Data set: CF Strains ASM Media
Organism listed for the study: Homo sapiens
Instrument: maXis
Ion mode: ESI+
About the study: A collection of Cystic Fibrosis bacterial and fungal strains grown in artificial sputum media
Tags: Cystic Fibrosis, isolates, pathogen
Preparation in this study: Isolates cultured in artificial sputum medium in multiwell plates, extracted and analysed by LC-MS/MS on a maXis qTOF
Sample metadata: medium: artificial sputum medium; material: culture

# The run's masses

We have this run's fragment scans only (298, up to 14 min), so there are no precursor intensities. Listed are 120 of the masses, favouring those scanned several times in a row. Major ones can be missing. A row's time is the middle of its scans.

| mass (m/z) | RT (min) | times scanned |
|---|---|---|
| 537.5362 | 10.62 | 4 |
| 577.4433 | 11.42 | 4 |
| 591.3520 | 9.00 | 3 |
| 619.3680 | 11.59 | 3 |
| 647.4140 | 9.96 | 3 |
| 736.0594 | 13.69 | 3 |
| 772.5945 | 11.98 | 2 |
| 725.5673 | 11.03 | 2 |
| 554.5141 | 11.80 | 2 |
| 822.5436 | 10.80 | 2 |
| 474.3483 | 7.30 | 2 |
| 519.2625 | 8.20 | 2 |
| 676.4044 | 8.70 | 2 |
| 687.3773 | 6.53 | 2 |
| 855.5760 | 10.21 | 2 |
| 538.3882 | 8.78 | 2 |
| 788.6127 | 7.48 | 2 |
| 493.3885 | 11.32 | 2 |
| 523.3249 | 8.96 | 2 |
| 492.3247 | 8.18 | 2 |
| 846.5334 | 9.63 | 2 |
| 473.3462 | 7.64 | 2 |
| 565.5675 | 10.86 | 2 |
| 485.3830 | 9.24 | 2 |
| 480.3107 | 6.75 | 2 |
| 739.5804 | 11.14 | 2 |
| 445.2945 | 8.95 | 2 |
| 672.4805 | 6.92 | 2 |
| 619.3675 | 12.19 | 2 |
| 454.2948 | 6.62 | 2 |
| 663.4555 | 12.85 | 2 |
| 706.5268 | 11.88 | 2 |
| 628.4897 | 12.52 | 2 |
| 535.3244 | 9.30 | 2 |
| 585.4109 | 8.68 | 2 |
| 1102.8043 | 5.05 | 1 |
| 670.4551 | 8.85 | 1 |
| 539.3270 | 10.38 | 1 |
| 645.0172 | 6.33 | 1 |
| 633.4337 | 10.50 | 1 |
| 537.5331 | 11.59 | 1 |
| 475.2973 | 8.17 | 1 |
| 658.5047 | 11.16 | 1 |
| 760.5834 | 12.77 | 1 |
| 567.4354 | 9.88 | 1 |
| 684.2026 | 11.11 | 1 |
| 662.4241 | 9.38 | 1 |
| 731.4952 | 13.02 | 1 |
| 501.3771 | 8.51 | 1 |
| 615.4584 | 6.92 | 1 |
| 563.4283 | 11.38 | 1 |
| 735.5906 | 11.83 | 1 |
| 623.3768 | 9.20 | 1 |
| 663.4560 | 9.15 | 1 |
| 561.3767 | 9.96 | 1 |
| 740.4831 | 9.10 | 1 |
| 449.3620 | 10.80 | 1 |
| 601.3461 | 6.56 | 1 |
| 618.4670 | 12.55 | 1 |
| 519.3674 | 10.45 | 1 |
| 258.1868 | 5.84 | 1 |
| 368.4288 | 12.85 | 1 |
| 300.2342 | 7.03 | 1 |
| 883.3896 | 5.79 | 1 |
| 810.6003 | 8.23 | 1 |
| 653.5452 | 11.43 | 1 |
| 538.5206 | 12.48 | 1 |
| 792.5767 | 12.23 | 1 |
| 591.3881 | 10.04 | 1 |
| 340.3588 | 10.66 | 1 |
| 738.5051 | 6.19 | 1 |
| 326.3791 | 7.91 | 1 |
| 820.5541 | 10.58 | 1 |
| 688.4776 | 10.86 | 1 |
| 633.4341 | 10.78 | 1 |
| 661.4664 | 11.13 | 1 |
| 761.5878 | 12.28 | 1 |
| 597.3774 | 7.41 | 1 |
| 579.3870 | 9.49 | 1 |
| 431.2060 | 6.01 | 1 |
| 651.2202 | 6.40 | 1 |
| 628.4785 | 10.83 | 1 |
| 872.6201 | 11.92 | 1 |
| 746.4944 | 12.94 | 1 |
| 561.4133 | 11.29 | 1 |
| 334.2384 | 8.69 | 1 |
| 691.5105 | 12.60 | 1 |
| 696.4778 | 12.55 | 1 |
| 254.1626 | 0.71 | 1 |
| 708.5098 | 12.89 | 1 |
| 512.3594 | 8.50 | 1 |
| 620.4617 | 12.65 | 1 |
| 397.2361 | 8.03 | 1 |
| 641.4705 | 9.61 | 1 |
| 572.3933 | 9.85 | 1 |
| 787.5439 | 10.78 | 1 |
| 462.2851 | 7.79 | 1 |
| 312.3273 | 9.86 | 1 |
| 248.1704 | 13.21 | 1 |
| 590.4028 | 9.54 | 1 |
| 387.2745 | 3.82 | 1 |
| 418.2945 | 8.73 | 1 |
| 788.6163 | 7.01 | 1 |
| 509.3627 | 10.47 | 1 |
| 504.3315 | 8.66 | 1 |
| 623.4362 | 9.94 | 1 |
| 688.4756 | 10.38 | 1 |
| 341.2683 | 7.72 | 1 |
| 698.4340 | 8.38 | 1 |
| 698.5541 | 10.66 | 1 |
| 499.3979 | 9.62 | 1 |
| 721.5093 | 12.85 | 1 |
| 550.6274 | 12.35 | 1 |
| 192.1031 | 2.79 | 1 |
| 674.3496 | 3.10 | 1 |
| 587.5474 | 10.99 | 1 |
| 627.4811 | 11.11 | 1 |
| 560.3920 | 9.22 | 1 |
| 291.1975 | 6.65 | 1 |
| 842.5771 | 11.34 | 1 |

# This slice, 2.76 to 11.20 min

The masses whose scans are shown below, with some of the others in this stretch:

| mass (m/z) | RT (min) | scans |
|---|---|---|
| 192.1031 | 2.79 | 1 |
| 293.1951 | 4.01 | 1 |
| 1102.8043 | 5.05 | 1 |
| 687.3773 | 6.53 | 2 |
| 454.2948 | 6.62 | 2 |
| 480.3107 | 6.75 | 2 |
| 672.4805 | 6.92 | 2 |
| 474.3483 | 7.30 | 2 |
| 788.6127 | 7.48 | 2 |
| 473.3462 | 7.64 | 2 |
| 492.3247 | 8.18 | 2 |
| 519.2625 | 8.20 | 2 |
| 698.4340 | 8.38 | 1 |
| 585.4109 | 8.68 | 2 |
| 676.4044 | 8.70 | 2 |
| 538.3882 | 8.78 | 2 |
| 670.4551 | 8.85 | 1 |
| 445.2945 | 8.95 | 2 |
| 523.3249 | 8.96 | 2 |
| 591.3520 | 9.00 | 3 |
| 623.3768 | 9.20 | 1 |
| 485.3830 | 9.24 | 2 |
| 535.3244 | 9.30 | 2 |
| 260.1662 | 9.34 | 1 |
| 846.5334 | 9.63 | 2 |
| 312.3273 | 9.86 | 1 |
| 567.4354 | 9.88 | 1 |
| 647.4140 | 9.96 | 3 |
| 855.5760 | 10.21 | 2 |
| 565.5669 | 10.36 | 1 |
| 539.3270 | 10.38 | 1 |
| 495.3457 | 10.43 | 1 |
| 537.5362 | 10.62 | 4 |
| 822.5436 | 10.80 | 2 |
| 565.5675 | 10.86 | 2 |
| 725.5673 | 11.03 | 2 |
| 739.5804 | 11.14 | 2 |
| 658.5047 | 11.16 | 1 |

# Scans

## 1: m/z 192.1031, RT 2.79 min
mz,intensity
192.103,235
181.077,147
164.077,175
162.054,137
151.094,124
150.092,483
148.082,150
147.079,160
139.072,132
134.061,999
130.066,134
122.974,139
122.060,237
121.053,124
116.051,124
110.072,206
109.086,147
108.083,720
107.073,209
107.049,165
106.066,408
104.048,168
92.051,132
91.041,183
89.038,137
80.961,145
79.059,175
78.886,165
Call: Best ion formula, uncertain: C11H14NO2+. Estimated probability 0.89.
Annotated peaks: 192.103 = C11H14NO2+ precursor | 162.054 = C9H8NO2+ (loss of C2H6) | 150.092 = C9H12NO+ (loss of C2H2O) | 147.079 = C10H11O+ (loss of CH3NO) | 134.061 = C8H8NO+ (loss of C3H6O) | 130.066 = C9H8N+ (loss of C2H6O2) | 122.060 = C7H8NO+ (loss of C4H6O) | 107.049 = C7H7O+ (loss of C4H7NO) | 106.066 = C7H8N+ (loss of C4H6O2) | 104.048 = C7H6N+ (loss of C4H8O2) | 92.051 = C6H6N+ | 89.038 = C7H5+

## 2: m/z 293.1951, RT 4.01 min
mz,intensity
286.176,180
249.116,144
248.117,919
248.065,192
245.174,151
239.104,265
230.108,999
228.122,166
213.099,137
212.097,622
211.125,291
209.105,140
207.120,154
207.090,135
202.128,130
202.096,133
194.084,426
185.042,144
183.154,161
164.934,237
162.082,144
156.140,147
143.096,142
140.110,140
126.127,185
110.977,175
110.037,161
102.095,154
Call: Fragments with one fitting formula: 156.140 C9H18NO+, 126.127 C8H16N+. No formula scored well. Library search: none.

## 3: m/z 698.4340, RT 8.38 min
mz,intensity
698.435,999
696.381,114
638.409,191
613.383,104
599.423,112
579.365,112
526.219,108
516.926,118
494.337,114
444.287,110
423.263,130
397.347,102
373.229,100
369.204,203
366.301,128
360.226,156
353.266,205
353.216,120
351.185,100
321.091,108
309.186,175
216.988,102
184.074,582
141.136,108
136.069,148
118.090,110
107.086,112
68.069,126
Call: Precursor loses C2H4O2 to 638.409. Fragments with one fitting formula: 107.086 C8H11+. No formula scored well. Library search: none.

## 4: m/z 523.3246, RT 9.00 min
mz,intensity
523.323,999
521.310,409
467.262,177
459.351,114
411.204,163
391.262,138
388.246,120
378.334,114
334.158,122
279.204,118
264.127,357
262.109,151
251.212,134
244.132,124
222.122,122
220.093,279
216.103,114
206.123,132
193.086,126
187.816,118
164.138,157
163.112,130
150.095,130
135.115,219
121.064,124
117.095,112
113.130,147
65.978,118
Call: Precursor loses C4H8 to 467.262. Fragments with one fitting formula: 164.138 C6H18N3O2+. No formula scored well. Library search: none.

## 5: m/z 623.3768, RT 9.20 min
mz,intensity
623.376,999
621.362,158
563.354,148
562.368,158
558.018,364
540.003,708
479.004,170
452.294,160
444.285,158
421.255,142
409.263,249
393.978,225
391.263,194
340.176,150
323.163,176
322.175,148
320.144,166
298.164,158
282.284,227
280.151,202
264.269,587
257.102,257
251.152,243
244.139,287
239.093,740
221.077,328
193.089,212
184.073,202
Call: Precursor loses C2H4O2 to 563.354. No formula scored well. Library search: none.

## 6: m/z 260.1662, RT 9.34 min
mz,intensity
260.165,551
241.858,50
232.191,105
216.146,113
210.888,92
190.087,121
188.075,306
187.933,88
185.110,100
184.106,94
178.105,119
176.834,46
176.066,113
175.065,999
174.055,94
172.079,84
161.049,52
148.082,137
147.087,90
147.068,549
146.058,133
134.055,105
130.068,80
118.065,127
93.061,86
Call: Composition C16H22NO2+; not identified further. Some main peaks are unassigned, so the spectrum may be mixed.

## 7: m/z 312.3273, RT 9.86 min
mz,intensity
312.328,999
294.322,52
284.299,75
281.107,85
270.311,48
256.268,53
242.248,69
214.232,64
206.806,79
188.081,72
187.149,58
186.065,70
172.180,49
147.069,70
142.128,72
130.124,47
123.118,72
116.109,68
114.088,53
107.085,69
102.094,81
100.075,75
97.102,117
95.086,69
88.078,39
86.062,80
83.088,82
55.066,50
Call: Best ion formula, uncertain: C20H42NO+. This scan alone may not settle the call.

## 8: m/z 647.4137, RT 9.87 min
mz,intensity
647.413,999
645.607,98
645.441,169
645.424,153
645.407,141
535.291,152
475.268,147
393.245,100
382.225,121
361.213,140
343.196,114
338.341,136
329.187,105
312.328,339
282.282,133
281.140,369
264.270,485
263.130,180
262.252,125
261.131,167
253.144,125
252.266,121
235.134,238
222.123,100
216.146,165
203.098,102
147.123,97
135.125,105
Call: Fragments with one fitting formula: 147.123 C5H15N4O+. No formula scored well. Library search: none.

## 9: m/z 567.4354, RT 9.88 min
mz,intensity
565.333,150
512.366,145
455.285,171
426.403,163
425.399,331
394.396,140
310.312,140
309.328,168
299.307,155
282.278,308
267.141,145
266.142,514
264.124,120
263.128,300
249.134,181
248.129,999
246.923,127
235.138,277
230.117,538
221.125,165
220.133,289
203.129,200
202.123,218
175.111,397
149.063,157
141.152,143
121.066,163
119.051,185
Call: No formula scored well. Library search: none.

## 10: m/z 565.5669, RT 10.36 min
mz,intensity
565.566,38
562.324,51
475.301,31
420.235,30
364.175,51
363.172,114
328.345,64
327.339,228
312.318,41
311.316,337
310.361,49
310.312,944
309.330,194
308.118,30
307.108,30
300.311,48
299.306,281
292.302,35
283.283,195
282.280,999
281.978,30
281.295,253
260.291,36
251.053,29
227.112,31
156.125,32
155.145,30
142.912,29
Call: Likely N-[2-(hexadecanoylamino)ethyl]octadecanamide, CCCCCCCCCCCCCCCCCC(=O)NCCNC(=O)CCCCCCCCCCCCCCC or a close isomer (C36H72N2O2, [M+H]+). Estimated probability 0.75. Class: Fatty Acyls.
Annotated peaks: 565.566 = C36H73N2O2+ precursor | 327.339 = C20H43N2O+ | 310.312 = C20H40NO+ | 299.306 = C18H39N2O+ | 282.280 = C18H36NO+ | 281.295 = C18H37N2+

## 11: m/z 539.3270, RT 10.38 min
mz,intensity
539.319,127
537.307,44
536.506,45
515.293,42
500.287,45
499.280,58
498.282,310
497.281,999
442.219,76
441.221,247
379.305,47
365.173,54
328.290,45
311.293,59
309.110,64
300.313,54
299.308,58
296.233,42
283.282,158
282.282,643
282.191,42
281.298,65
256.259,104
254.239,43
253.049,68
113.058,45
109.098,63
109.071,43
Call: Best ion formula, uncertain: C31H49NaO4P+. Another ion of the same compound would help confirm this.

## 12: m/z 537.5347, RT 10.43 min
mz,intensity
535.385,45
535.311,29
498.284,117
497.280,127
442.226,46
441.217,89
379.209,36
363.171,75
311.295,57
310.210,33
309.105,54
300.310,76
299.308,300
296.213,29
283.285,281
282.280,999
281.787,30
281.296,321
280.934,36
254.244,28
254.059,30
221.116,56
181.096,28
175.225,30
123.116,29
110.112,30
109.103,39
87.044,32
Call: [M+H]+ of C34H68N2O2; a weak lead is N-[2-(hexadecanoylamino)ethyl]hexadecanamide, CCCCCCCCCCCCCCCC(=O)NCCNC(=O)CCCCCCCCCCCCCCC or something close to it. This scan alone may not settle the call. Estimated probability 0.56.
Annotated peaks: 311.295 = C20H39O2+ | 299.308 = C18H39N2O+ | 282.280 = C18H36NO+ | 281.296 = C18H37N2+

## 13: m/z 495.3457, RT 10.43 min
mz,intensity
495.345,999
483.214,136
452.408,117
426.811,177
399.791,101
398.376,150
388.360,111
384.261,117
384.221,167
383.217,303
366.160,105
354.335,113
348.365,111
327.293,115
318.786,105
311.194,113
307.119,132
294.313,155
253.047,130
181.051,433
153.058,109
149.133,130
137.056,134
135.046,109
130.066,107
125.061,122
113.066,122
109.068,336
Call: Fragments with one fitting formula: 149.133 C11H17+, 130.066 C9H8N+, 125.061 C7H9O2+. No formula scored well. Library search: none.

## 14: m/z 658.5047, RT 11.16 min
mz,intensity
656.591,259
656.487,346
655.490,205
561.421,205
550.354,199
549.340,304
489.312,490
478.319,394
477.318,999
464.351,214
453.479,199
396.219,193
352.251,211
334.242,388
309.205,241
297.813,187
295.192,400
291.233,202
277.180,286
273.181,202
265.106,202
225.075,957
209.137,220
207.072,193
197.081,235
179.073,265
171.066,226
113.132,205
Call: Fragments with one fitting formula: 113.132 C8H17+. No formula scored well. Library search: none.

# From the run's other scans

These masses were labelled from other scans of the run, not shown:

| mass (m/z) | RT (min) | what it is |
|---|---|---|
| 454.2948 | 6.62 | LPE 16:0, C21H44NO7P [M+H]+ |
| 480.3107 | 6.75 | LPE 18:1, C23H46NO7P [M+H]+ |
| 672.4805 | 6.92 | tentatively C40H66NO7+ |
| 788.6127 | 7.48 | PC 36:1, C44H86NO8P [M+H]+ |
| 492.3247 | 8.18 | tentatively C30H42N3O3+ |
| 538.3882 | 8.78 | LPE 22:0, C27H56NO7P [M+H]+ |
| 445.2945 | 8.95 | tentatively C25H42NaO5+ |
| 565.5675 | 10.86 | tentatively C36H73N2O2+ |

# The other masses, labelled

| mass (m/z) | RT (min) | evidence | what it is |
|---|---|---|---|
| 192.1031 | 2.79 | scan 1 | tentatively C11H14NO2+ |
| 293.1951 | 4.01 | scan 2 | no label |
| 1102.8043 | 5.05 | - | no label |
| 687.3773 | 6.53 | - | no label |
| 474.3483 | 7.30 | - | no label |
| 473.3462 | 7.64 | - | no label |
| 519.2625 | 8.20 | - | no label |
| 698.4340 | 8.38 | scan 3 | no label |
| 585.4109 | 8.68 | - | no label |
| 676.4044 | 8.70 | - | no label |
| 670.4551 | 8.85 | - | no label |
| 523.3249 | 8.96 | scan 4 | no label |
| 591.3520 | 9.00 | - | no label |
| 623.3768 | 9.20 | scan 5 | no label |
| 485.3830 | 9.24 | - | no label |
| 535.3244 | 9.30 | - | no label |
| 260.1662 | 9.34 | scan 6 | probably C16H22NO2+ (the spectrum may be mixed) |
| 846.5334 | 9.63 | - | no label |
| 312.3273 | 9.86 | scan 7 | tentatively C20H42NO+ |
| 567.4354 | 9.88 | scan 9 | no label |
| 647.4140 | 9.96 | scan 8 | no label |
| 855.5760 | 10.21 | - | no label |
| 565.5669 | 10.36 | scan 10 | likely N-[2-(hexadecanoylamino)ethyl]octadecanamide or an isomer, C36H72N2O2 [M+H]+, usually a lab contaminant |
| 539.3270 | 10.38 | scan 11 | tentatively C31H49NaO4P+ |
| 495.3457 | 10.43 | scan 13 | no label |
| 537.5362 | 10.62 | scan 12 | tentatively N-[2-(hexadecanoylamino)ethyl]hexadecanamide or an isomer, C34H68N2O2 [M+H]+, usually a lab contaminant |
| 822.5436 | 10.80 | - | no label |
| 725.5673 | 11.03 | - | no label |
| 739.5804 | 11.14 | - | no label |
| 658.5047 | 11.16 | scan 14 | no label |